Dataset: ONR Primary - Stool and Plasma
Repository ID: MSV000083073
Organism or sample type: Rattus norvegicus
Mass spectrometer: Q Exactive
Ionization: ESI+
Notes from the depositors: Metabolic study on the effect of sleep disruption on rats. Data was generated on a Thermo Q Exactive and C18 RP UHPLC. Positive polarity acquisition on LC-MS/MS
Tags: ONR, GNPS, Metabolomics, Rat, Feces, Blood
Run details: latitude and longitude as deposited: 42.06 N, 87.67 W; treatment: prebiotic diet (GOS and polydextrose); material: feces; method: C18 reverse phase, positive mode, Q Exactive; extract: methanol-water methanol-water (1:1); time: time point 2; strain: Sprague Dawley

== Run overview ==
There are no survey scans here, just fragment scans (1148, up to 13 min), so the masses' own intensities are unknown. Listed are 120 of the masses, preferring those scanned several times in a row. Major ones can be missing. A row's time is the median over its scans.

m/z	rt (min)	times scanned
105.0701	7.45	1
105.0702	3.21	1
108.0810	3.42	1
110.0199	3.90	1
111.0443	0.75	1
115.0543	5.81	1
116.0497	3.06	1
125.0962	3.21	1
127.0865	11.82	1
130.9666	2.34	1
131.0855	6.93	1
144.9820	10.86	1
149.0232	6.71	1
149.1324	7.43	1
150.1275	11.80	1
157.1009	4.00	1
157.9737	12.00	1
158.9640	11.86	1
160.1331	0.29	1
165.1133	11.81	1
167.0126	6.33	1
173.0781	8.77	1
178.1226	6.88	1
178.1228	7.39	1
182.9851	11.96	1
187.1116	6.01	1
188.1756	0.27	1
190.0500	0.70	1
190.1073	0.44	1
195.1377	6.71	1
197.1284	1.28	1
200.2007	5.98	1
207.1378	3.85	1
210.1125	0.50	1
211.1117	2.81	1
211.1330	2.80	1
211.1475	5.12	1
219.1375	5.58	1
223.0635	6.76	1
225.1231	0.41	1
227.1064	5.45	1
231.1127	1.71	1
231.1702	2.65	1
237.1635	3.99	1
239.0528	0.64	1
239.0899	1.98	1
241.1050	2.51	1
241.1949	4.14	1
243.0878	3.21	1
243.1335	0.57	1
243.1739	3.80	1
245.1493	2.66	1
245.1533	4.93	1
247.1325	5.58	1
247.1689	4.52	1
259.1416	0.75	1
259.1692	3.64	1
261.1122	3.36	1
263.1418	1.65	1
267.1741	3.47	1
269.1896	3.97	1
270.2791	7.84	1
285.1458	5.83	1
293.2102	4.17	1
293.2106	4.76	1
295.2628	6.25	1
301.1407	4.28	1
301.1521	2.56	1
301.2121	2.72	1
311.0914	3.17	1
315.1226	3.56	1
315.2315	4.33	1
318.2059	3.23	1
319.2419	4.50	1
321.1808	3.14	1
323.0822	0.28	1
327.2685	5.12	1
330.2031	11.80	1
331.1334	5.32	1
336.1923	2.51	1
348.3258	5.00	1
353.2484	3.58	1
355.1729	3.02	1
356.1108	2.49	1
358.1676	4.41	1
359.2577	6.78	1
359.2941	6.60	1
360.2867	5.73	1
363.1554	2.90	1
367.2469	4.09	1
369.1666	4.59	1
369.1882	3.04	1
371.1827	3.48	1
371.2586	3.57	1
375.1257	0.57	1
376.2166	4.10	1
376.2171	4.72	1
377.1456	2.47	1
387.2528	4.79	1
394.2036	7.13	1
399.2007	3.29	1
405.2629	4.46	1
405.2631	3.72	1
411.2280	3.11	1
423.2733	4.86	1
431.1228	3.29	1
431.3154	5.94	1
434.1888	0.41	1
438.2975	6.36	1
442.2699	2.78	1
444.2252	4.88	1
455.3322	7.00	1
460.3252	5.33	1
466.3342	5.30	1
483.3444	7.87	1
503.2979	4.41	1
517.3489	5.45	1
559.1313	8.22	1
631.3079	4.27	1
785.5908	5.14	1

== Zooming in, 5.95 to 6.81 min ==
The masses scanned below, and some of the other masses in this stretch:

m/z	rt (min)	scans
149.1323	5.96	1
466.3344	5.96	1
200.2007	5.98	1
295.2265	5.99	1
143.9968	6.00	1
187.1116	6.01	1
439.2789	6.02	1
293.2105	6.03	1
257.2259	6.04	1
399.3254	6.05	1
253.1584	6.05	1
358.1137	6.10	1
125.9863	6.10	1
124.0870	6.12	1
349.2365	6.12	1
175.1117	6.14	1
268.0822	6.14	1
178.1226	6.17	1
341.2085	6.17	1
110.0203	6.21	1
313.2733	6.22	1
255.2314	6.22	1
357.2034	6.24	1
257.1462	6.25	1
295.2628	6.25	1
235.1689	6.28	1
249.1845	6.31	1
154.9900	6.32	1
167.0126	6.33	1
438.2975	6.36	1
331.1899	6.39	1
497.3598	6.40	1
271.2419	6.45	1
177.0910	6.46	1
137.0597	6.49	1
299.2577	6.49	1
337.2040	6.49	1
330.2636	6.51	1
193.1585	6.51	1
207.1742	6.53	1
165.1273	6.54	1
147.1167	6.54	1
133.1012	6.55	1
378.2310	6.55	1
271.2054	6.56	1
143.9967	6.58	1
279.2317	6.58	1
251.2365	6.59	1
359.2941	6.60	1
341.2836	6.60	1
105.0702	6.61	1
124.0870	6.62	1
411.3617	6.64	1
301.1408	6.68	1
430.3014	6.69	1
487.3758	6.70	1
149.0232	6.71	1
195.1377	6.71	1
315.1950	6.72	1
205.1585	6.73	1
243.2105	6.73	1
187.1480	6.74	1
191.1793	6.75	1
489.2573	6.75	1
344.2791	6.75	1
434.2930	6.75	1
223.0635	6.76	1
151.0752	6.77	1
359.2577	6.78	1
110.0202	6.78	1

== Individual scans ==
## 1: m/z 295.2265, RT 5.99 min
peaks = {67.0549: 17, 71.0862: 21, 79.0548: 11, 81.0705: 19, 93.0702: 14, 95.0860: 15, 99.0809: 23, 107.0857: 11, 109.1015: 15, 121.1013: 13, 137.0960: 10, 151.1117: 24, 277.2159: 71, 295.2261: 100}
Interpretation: Ion C18H31O3+, likely [M+H]+ of C18H30O3; structure open. (p = 0.96). Class: Fatty Acyls.
Peak assignments:
  295.2261 = C18H31O3+ (precursor)
  277.2159 = C18H29O2+ loss of H2O
  151.1117 = C10H15O+ loss of C8H16O2
  137.0960 = C9H13O+ loss of C9H18O2
  121.1013 = C9H13+ loss of C9H18O3
  109.1015 = C8H13+ loss of C10H18O3
  107.0857 = C8H11+ loss of C10H20O3
  99.0809 = C6H11O+ loss of C12H20O2
  95.0860 = C7H11+
  93.0702 = C7H9+
  81.0705 = C6H9+
  79.0548 = C6H7+
  71.0862 = C5H11+
  67.0549 = C5H7+

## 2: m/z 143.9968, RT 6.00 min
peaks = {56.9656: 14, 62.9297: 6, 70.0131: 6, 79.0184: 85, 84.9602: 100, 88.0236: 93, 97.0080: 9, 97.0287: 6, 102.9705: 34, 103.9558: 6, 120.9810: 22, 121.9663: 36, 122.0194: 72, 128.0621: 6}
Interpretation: Low-mass fragments fit 97.0287 C5H5O2+, 79.0184 C5H3O+.

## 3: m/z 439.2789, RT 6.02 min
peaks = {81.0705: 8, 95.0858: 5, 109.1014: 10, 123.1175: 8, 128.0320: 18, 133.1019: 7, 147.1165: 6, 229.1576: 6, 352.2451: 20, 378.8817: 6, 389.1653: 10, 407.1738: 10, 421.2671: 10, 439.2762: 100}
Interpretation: Ion C21H40N2NaO6+, likely [M+Na]+ of C21H40N2O6; structure open. (p = 0.91).
Peak assignments:
  439.2762 = C21H40N2NaO6+ (precursor)
  421.2671 = C21H38N2NaO5+ loss of H2O
  352.2451 = C18H35NNaO4+ loss of C3H5NO2
  147.1165 = C11H15+
  133.1019 = C10H13+
  128.0320 = C3H7NNaO3+
  123.1175 = C9H15+
  109.1014 = C8H13+
  95.0858 = C7H11+
  81.0705 = C6H9+

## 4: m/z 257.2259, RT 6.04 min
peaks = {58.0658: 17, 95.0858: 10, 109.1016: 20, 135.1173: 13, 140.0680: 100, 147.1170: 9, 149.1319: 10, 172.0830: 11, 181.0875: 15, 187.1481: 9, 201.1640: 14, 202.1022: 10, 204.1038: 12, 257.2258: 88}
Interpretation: The ion is C19H29+. This scan alone may not settle the call. Some main peaks are unassigned, so the spectrum may be mixed.

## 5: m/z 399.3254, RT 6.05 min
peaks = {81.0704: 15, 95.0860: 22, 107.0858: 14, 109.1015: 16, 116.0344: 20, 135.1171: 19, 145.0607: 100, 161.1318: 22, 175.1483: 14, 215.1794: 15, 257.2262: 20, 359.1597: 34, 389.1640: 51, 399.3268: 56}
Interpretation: The ion is C27H43O2+.

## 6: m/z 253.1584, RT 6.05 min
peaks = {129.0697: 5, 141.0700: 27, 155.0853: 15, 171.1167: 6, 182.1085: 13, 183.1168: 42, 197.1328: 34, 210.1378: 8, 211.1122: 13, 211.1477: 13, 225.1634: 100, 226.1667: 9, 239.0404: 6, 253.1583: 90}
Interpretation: Tentative composition C18H21O+. (p = 0.90).
Peak assignments:
  253.1583 = C18H21O+ (precursor)
  225.1634 = C17H21+ loss of CO
  211.1477 = C16H19+ loss of C2H2O
  211.1122 = C15H15O+ loss of C3H6
  197.1328 = C15H17+ loss of C3H4O
  183.1168 = C14H15+ loss of C4H6O
  182.1085 = C14H14+•
  171.1167 = C13H15+ loss of C5H6O
  155.0853 = C12H11+ loss of C6H10O
  141.0700 = C11H9+ loss of C7H12O
  129.0697 = C10H9+ loss of C8H12O

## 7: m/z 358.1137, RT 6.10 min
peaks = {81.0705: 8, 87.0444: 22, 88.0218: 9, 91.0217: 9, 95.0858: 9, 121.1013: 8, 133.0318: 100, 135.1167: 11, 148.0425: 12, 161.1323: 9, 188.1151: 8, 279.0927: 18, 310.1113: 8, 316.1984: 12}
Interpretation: Tentative composition C16H24NO4S2+. (p = 0.54).
Peak assignments:
  310.1113 = C15H20NO4S+ loss of CH4S
  279.0927 = C14H17NO3S+•
  161.1323 = C12H17+ loss of C4H7NO4S2
  148.0425 = C5H10NO2S+
  135.1167 = C10H15+
  133.0318 = C5H9O2S+
  121.1013 = C9H13+
  95.0858 = C7H11+
  91.0217 = C3H7OS+
  88.0218 = C3H6NS+
  87.0444 = C4H7O2+
  81.0705 = C6H9+

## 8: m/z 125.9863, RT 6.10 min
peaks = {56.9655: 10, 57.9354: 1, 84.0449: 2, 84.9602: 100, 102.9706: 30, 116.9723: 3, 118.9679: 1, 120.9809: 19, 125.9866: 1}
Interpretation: Likely calcium adduct ion: CaC3H4NO2+. (p = 0.65)

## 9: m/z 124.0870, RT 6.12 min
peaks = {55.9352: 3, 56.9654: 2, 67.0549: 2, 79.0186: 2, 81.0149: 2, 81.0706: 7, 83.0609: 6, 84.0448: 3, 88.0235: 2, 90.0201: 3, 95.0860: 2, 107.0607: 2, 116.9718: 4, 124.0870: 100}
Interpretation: The ion is C6H10N3+. This scan alone may not settle the call.

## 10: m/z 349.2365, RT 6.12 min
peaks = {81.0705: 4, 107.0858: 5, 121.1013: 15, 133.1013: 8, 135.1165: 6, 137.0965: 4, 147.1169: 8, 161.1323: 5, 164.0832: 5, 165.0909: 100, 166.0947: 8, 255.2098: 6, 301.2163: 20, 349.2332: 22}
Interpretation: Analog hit: 5'-Carboxy-alpha-chromanol | Cc1c(C)c2c(c(C)c1O)CCC(C)(CCCC(C)C(=O)O)O2 | [M+H]+ | delta +28.0313 | +C2H4. (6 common, 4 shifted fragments) Likely C21H32O4, observed as [M+H]+. The scaffold is a hypothesis.
Peak assignments:
  165.0909 = C10H13O2+ loss of C11H20O2
  161.1323 = C12H17+ loss of C9H16O4
  147.1169 = C11H15+
  137.0965 = C9H13O+
  135.1165 = C10H15+
  133.1013 = C10H13+
  121.1013 = C9H13+
  107.0858 = C8H11+
  81.0705 = C6H9+

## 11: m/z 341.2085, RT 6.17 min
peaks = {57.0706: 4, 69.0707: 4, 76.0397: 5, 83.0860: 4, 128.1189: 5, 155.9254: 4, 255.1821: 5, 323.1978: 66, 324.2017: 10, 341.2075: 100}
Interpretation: Tentatively (Ent-7alpha)-7-Hydroxy-8(14),15-pimaradien-19-oic acid, C=CC1(C)C=C2C(O)CC3C(C)(C(=O)O)CCCC3(C)C2CC1 or a related isomer (C20H30O3, [M+Na]+). (p = 0.53).
Peak assignments:
  341.2075 = C20H30NaO3+ (precursor)
  323.1978 = C20H28NaO2+ loss of H2O
  83.0860 = C6H11+
  69.0707 = C5H9+
  57.0706 = C4H9+
Ranked candidates for C20H30O3 [M+Na]+:
  (Ent-7alpha)-7-Hydroxy-8(14),15-pimaradien-19-oic acid, C=CC1(C)C=C2C(O)CC3C(C)(C(=O)O)CCCC3(C)C2CC1 (0.44)
  abieta-8,11,13-triene-7,15,18-triol, CC(C)(O)c1ccc2c(c1)C(O)CC1C(C)(CO)CCCC21C (0.03)
  other (0.53)

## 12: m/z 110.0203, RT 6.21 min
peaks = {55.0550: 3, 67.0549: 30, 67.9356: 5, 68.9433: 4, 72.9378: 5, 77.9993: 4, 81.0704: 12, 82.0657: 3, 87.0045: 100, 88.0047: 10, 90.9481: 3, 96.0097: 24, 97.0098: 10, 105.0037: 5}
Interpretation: Unknown.

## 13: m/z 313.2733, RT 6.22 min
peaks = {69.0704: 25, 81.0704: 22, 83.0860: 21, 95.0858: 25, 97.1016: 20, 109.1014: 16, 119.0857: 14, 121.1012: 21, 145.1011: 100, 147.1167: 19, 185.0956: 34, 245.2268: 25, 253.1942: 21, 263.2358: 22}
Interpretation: Probably FA 18:1;O methyl ester, C19H36O3, as [M+H]+. (p = 0.79).
Peak assignments:
  245.2268 = C18H29+
  147.1167 = C11H15+
  145.1011 = C11H13+
  121.1012 = C9H13+
  119.0857 = C9H11+
  109.1014 = C8H13+
  97.1016 = C7H13+
  95.0858 = C7H11+
  83.0860 = C6H11+
  81.0704 = C6H9+
  69.0704 = C5H9+

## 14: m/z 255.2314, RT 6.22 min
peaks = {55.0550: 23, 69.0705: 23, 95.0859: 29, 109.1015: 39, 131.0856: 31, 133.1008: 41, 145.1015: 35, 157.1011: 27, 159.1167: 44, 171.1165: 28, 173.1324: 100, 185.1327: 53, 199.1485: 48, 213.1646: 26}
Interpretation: The ion is C16H31O2+.

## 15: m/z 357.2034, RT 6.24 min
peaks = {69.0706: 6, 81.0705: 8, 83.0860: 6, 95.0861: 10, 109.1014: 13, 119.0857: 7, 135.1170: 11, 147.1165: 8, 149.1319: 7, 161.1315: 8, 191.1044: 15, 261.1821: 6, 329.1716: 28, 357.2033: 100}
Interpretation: Tentative composition C20H30NaO4+. This scan alone may not settle the call. (p = 0.79).
Peak assignments:
  357.2033 = C20H30NaO4+ (precursor)
  329.1716 = C18H26NaO4+ loss of C2H4
  261.1821 = C15H26NaO2+ loss of C5H4O2
  191.1044 = C10H16NaO2+ loss of C10H14O2
  149.1319 = C11H17+
  147.1165 = C11H15+
  135.1170 = C10H15+
  119.0857 = C9H11+
  109.1014 = C8H13+
  95.0861 = C7H11+
  83.0860 = C6H11+
  81.0705 = C6H9+
  69.0706 = C5H9+

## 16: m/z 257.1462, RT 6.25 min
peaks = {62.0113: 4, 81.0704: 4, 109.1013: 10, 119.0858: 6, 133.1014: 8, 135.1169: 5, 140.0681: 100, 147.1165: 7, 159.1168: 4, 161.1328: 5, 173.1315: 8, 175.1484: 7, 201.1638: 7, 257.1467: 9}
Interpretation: Tentative composition C10H22N2NaO4+. This scan alone may not settle the call. (p = 0.70).
Peak assignments:
  257.1467 = C10H22N2NaO4+ (precursor)
  140.0681 = C5H11NNaO2+ loss of C5H11NO2
  135.1169 = C10H15+
  133.1014 = C10H13+
  119.0858 = C9H11+
  109.1013 = C8H13+
  81.0704 = C6H9+

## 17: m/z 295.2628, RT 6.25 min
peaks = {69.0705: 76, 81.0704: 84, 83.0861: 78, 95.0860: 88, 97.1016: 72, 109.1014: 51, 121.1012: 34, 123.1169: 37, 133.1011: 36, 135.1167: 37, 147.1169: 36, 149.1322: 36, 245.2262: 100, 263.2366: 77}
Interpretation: Elutes with scan 13, and the two masses fit one molecule, C19H36O3, as [M+H]+ there and [M+H-H2O]+ here. A weak lead: FA 18:1;O methyl ester, C19H36O3, [M+H-H2O]+. (p = 0.66).
Peak assignments:
  263.2366 = C18H31O+ loss of CH4O
  245.2262 = C18H29+
  149.1322 = C11H17+ loss of C8H18O2
  147.1169 = C11H15+
  135.1167 = C10H15+ loss of C9H20O2
  133.1011 = C10H13+
  123.1169 = C9H15+ loss of C10H20O2
  121.1012 = C9H13+ loss of C10H22O2
  109.1014 = C8H13+ loss of C11H22O2
  97.1016 = C7H13+ loss of C12H22O2
  95.0860 = C7H11+
  83.0861 = C6H11+
  81.0704 = C6H9+
  69.0705 = C5H9+

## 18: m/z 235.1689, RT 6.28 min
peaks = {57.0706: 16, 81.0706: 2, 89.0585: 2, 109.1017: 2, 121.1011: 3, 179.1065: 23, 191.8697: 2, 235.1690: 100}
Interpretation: [M+H]+ of C15H22O2, probably 3,5-Ditert-butyl-4-hydroxybenzaldehyde, CC(C)(C)c1cc(C=O)cc(C(C)(C)C)c1O. (p = 0.86).
Peak assignments:
  235.1690 = C15H23O2+ (precursor)
  179.1065 = C11H15O2+ (*c1cc(C=O)cc(C(C)(C)C)c1O)
  121.1011 = C9H13+ loss of C6H10O2
  109.1017 = C8H13+ loss of C7H10O2
  81.0706 = C6H9+ loss of C9H14O2
  57.0706 = C4H9+ (*C(C)(C)C)
Ranked candidates for C15H22O2 [M+H]+:
  3,5-Ditert-butyl-4-hydroxybenzaldehyde, CC(C)(C)c1cc(C=O)cc(C(C)(C)C)c1O (0.86)
  3,5-Di-tert-butylsalicylaldehyde, CC(C)(C)c1cc(C=O)c(O)c(C(C)(C)C)c1 (0.06)
  other (0.08)

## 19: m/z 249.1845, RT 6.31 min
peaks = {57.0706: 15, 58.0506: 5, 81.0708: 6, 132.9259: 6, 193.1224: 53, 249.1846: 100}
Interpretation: Ion C16H25O2+, likely [M+H]+ of C16H24O2; structure open. (p = 0.88).
Peak assignments:
  249.1846 = C16H25O2+ (precursor)
  193.1224 = C12H17O2+ loss of C4H8
  81.0708 = C6H9+ loss of C10H16O2
  57.0706 = C4H9+ loss of C12H16O2
Ranked candidates for C16H24O2 [M+H]+:
  3',5'-Bis(tert-butyl)-4'-hydroxyacetophenone, CC(=O)c1cc(C(C)(C)C)c(O)c(C(C)(C)C)c1 (0.49)
  1-(4-butoxyphenyl)-2-ethylbutan-1-one, CCCCOc1ccc(C(=O)C(CC)CC)cc1 (0.23)
  4-tert-butyl-3-methoxy-2-(3-methylbut-2-enyl)phenol, COc1c(C(C)(C)C)ccc(O)c1CC=C(C)C (0.09)
  other (0.19)

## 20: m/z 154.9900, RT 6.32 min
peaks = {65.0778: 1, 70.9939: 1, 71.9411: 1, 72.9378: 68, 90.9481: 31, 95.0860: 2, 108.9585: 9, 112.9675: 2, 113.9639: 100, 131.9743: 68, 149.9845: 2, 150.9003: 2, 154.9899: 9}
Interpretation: Reads as inorganic or metal-containing ion. (p = 0.80)

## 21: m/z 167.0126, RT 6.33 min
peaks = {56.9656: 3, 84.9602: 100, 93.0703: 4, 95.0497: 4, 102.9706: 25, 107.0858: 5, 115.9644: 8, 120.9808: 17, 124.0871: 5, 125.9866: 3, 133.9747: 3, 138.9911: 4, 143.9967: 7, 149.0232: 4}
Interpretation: Reads as inorganic or metal-containing ion. (p = 0.80)

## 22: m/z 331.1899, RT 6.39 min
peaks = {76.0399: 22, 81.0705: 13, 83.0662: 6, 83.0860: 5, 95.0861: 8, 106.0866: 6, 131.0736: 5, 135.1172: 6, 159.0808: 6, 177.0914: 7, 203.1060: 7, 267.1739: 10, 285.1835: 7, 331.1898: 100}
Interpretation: The ion is C20H27O4+. (p = 0.96).
Peak assignments:
  331.1898 = C20H27O4+ (precursor)
  267.1739 = C19H23O+ loss of CH2O2 + H2O
  203.1060 = C13H15O2+ loss of C7H12O2
  177.0914 = C11H13O2+ loss of C9H14O2
  159.0808 = C11H11O+ loss of C9H16O3
  135.1172 = C10H15+ loss of C10H12O4
  95.0861 = C7H11+
  83.0860 = C6H11+
  81.0705 = C6H9+

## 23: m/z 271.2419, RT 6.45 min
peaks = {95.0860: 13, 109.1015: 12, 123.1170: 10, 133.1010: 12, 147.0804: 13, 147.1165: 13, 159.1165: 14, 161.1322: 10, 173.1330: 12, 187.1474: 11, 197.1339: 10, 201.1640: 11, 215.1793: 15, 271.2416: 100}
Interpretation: The ion is C20H31+. (p = 1.00).
Peak assignments:
  271.2416 = C20H31+ (precursor)
  215.1793 = C16H23+ loss of C4H8
  201.1640 = C15H21+ loss of C5H10
  187.1474 = C14H19+ loss of C6H12
  173.1330 = C13H17+ loss of C7H14
  161.1322 = C12H17+ loss of C8H14
  159.1165 = C12H15+ loss of C8H16
  147.1165 = C11H15+ loss of C9H16
  133.1010 = C10H13+ loss of C10H18
  123.1170 = C9H15+ loss of C11H16
  109.1015 = C8H13+ loss of C12H18
  95.0860 = C7H11+ loss of C13H20

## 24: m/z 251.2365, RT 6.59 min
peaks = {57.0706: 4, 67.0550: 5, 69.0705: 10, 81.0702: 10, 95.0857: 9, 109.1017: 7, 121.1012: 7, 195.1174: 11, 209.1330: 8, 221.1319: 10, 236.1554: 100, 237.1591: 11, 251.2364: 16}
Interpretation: The ion is C17H31O+. This scan alone may not settle the call. Some main peaks are unassigned, so the spectrum may be mixed.

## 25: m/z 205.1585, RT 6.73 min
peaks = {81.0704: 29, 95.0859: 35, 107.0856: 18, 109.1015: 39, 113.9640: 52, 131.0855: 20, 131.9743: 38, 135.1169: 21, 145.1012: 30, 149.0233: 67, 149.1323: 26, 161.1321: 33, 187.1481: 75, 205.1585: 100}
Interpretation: The ion is C14H21O+. (p = 0.99).
Peak assignments:
  205.1585 = C14H21O+ (precursor)
  187.1481 = C14H19+ loss of H2O
  161.1321 = C12H17+ loss of C2H4O
  149.1323 = C11H17+ loss of C3H4O
  145.1012 = C11H13+ loss of C3H8O
  135.1169 = C10H15+ loss of C4H6O
  131.0855 = C10H11+ loss of C4H10O
  109.1015 = C8H13+ loss of C6H8O
  107.0856 = C8H11+ loss of C6H10O
  95.0859 = C7H11+ loss of C7H10O
  81.0704 = C6H9+ loss of C8H12O
Ranked candidates for C14H20O [M+H]+:
  2-Benzylidene-1-heptanol, CCCCCC(=Cc1ccccc1)CO (0.12)
  other (0.88)

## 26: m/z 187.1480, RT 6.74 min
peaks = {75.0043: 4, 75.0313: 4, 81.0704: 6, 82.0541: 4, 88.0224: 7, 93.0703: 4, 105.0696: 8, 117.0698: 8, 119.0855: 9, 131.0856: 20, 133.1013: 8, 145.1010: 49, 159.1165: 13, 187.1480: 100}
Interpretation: The ion is C14H19+. (p = 1.00).
Peak assignments:
  187.1480 = C14H19+ (precursor)
  159.1165 = C12H15+ loss of C2H4
  145.1010 = C11H13+ loss of C3H6
  133.1013 = C10H13+ loss of C4H6
  131.0856 = C10H11+ loss of C4H8
  119.0855 = C9H11+ loss of C5H8
  117.0698 = C9H9+ loss of C5H10
  105.0696 = C8H9+ loss of C6H10
  93.0703 = C7H9+ loss of C7H10
  81.0704 = C6H9+ loss of C8H10

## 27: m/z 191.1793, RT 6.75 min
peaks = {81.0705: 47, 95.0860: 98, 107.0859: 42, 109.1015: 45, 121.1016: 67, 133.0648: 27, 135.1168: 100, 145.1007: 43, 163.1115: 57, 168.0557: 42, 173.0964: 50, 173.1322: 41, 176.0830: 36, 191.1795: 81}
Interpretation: The ion is C14H23+. (p = 1.00).
Peak assignments:
  191.1795 = C14H23+ (precursor)
  135.1168 = C10H15+ loss of C4H8
  121.1016 = C9H13+ loss of C5H10
  109.1015 = C8H13+ loss of C6H10
  107.0859 = C8H11+ loss of C6H12
  95.0860 = C7H11+ loss of C7H12
  81.0705 = C6H9+ loss of C8H14

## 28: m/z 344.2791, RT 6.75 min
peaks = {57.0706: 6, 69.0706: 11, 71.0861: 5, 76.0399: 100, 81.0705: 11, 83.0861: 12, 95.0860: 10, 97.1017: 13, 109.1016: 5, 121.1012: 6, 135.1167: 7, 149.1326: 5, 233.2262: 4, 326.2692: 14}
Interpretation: The ion is C19H38NO4+. (p = 1.00). Class: Carboxylic acids and derivatives.
Peak assignments:
  326.2692 = C19H36NO3+ loss of H2O
  233.2262 = C17H29+
  149.1326 = C11H17+
  135.1167 = C10H15+
  121.1012 = C9H13+
  109.1016 = C8H13+
  97.1017 = C7H13+
  95.0860 = C7H11+
  83.0861 = C6H11+
  81.0705 = C6H9+
  76.0399 = C2H6NO2+
  71.0861 = C5H11+
  69.0706 = C5H9+
  57.0706 = C4H9+

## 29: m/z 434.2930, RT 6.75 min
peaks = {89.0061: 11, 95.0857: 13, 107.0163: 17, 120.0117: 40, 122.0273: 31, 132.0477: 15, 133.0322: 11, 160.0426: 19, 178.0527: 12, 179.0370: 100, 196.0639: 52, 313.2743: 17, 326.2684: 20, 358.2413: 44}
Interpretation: Ion C22H44NO5S+, likely [M+H]+ of C22H43NO5S; structure open. (p = 0.97). Class: Carboxylic acids and derivatives.
Peak assignments:
  358.2413 = C19H36NO3S+ loss of C3H8O2
  326.2684 = C19H36NO3+ loss of C3H8O2S
  313.2743 = C19H37O3+ loss of C3H7NO2S
  196.0639 = C6H14NO4S+
  179.0370 = C6H11O4S+
  178.0527 = C6H12NO3S+
  160.0426 = C6H10NO2S+
  133.0322 = C5H9O2S+
  132.0477 = C5H10NOS+
  122.0273 = C3H8NO2S+
  120.0117 = C3H6NO2S+
  107.0163 = C3H7O2S+
  95.0857 = C7H11+
  89.0061 = C3H5OS+
Ranked candidates for C22H43NO5S [M+H]+:
  CCCCCCCCCCCCCCCC(=O)NC(CSCC(O)CO)C(=O)O (0.50)
  CCCCCCCCCCCCCCCC(=O)NC(CSC(CO)CO)C(=O)O (0.09)
  other (0.41)

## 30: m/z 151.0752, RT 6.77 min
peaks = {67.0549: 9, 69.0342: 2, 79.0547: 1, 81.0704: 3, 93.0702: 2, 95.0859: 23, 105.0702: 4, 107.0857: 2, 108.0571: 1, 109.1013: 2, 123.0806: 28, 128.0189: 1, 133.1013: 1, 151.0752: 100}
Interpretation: The ion is C9H11O2+. (p = 1.00).
Peak assignments:
  151.0752 = C9H11O2+ (precursor)
  123.0806 = C8H11O+ loss of CO
  107.0857 = C8H11+ loss of CO2
  105.0702 = C8H9+ loss of CH2O2
  95.0859 = C7H11+ loss of C2O2
  93.0702 = C7H9+ loss of C2H2O2
  81.0704 = C6H9+ loss of C3H2O2
  79.0547 = C6H7+ loss of C3H4O2
  69.0342 = C4H5O+ loss of C5H6O
  67.0549 = C5H7+ loss of C4H4O2

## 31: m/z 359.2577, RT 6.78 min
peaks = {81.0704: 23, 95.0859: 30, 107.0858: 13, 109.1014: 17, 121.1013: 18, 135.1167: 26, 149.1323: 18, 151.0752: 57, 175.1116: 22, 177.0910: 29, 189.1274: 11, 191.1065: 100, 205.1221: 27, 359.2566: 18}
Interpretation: The ion is C23H35O3+. (p = 1.00).
Peak assignments:
  359.2566 = C23H35O3+ (precursor)
  205.1221 = C13H17O2+ loss of C10H18O
  191.1065 = C12H15O2+ loss of C11H20O
  189.1274 = C13H17O+ loss of C10H18O2
  177.0910 = C11H13O2+ loss of C12H22O
  175.1116 = C12H15O+ loss of C11H20O2
  151.0752 = C9H11O2+
  149.1323 = C11H17+
  135.1167 = C10H15+
  121.1013 = C9H13+
  109.1014 = C8H13+
  107.0858 = C8H11+
  95.0859 = C7H11+
  81.0704 = C6H9+

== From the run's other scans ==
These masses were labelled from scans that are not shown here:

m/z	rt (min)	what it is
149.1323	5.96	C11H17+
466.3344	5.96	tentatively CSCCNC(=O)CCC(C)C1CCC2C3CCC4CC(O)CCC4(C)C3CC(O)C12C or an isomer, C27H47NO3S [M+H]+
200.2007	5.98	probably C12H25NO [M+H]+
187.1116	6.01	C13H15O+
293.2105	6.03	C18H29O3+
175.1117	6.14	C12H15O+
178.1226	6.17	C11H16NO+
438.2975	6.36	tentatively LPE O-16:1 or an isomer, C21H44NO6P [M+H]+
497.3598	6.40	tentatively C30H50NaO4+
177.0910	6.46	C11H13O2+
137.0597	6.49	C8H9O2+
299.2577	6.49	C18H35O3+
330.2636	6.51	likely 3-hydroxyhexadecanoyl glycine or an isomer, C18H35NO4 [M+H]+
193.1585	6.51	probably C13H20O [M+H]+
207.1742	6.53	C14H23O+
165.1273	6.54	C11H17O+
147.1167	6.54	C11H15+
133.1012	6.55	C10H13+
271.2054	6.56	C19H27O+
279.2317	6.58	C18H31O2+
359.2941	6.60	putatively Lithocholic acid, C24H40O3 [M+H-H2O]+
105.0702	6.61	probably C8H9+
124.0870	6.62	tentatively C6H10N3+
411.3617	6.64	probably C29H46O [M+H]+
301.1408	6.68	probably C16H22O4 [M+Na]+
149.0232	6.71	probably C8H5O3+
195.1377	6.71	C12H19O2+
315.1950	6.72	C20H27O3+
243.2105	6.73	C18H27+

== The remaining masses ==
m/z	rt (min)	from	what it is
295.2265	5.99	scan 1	probably C18H30O3 [M+H]+
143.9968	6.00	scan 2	unknown
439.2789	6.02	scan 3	probably C21H40N2O6 [M+Na]+
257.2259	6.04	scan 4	probably C19H29+ (the spectrum may be mixed)
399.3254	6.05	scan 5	probably C27H43O2+
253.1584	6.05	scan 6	tentatively C18H21O+
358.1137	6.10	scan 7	tentatively C16H24NO4S2+
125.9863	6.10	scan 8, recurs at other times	probably a calcium adduct ion (perhaps background, or a peak's tail)
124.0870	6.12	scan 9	probably C6H10N3+
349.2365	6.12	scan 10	probably C21H32O4 [M+H]+
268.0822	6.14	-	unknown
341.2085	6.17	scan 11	tentatively (Ent-7alpha)-7-Hydroxy-8(14),15-pimaradien-19-oic acid or an isomer, C20H30O3 [M+Na]+
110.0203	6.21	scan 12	unknown
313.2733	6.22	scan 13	likely FA 18:1;O methyl ester, C19H36O3 [M+H]+
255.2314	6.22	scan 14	probably C16H31O2+
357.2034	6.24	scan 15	tentatively C20H30NaO4+
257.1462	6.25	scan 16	tentatively C10H22N2NaO4+
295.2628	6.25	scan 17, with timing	probably [M+H-H2O]+ of the molecule that gives 313.2733 (likely FA 18:1;O methyl ester)
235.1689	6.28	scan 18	likely 3,5-Ditert-butyl-4-hydroxybenzaldehyde, C15H22O2 [M+H]+, usually a lab contaminant
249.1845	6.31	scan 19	probably C16H24O2 [M+H]+
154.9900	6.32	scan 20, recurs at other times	probably an inorganic or metal-containing ion (perhaps background, or a peak's tail)
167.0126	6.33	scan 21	probably an inorganic or metal-containing ion
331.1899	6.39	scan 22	C20H27O4+
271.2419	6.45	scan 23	C20H31+
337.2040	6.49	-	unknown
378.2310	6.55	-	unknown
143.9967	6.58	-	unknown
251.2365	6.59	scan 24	probably C17H31O+ (the spectrum may be mixed)
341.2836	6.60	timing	probably [M+H-2H2O]+ of the molecule that gives 359.2941 (putatively Lithocholic acid)
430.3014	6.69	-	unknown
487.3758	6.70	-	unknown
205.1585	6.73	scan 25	C14H21O+
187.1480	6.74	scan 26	C14H19+
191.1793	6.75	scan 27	C14H23+
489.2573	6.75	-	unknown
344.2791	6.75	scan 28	C19H38NO4+
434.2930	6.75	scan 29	probably C22H43NO5S [M+H]+
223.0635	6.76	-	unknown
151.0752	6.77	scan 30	C9H11O2+
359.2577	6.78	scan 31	C23H35O3+
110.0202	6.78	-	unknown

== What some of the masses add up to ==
- At 6.22 min, 2 masses probably come from one molecule, likely FA 18:1;O methyl ester (C19H36O3): 313.2733 [M+H]+ and 295.2628 [M+H-H2O]+.
- At 6.60 min, 2 masses probably come from one molecule, putatively Lithocholic acid (C24H40O3): 359.2941 [M+H-H2O]+ and 341.2836 [M+H-2H2O]+.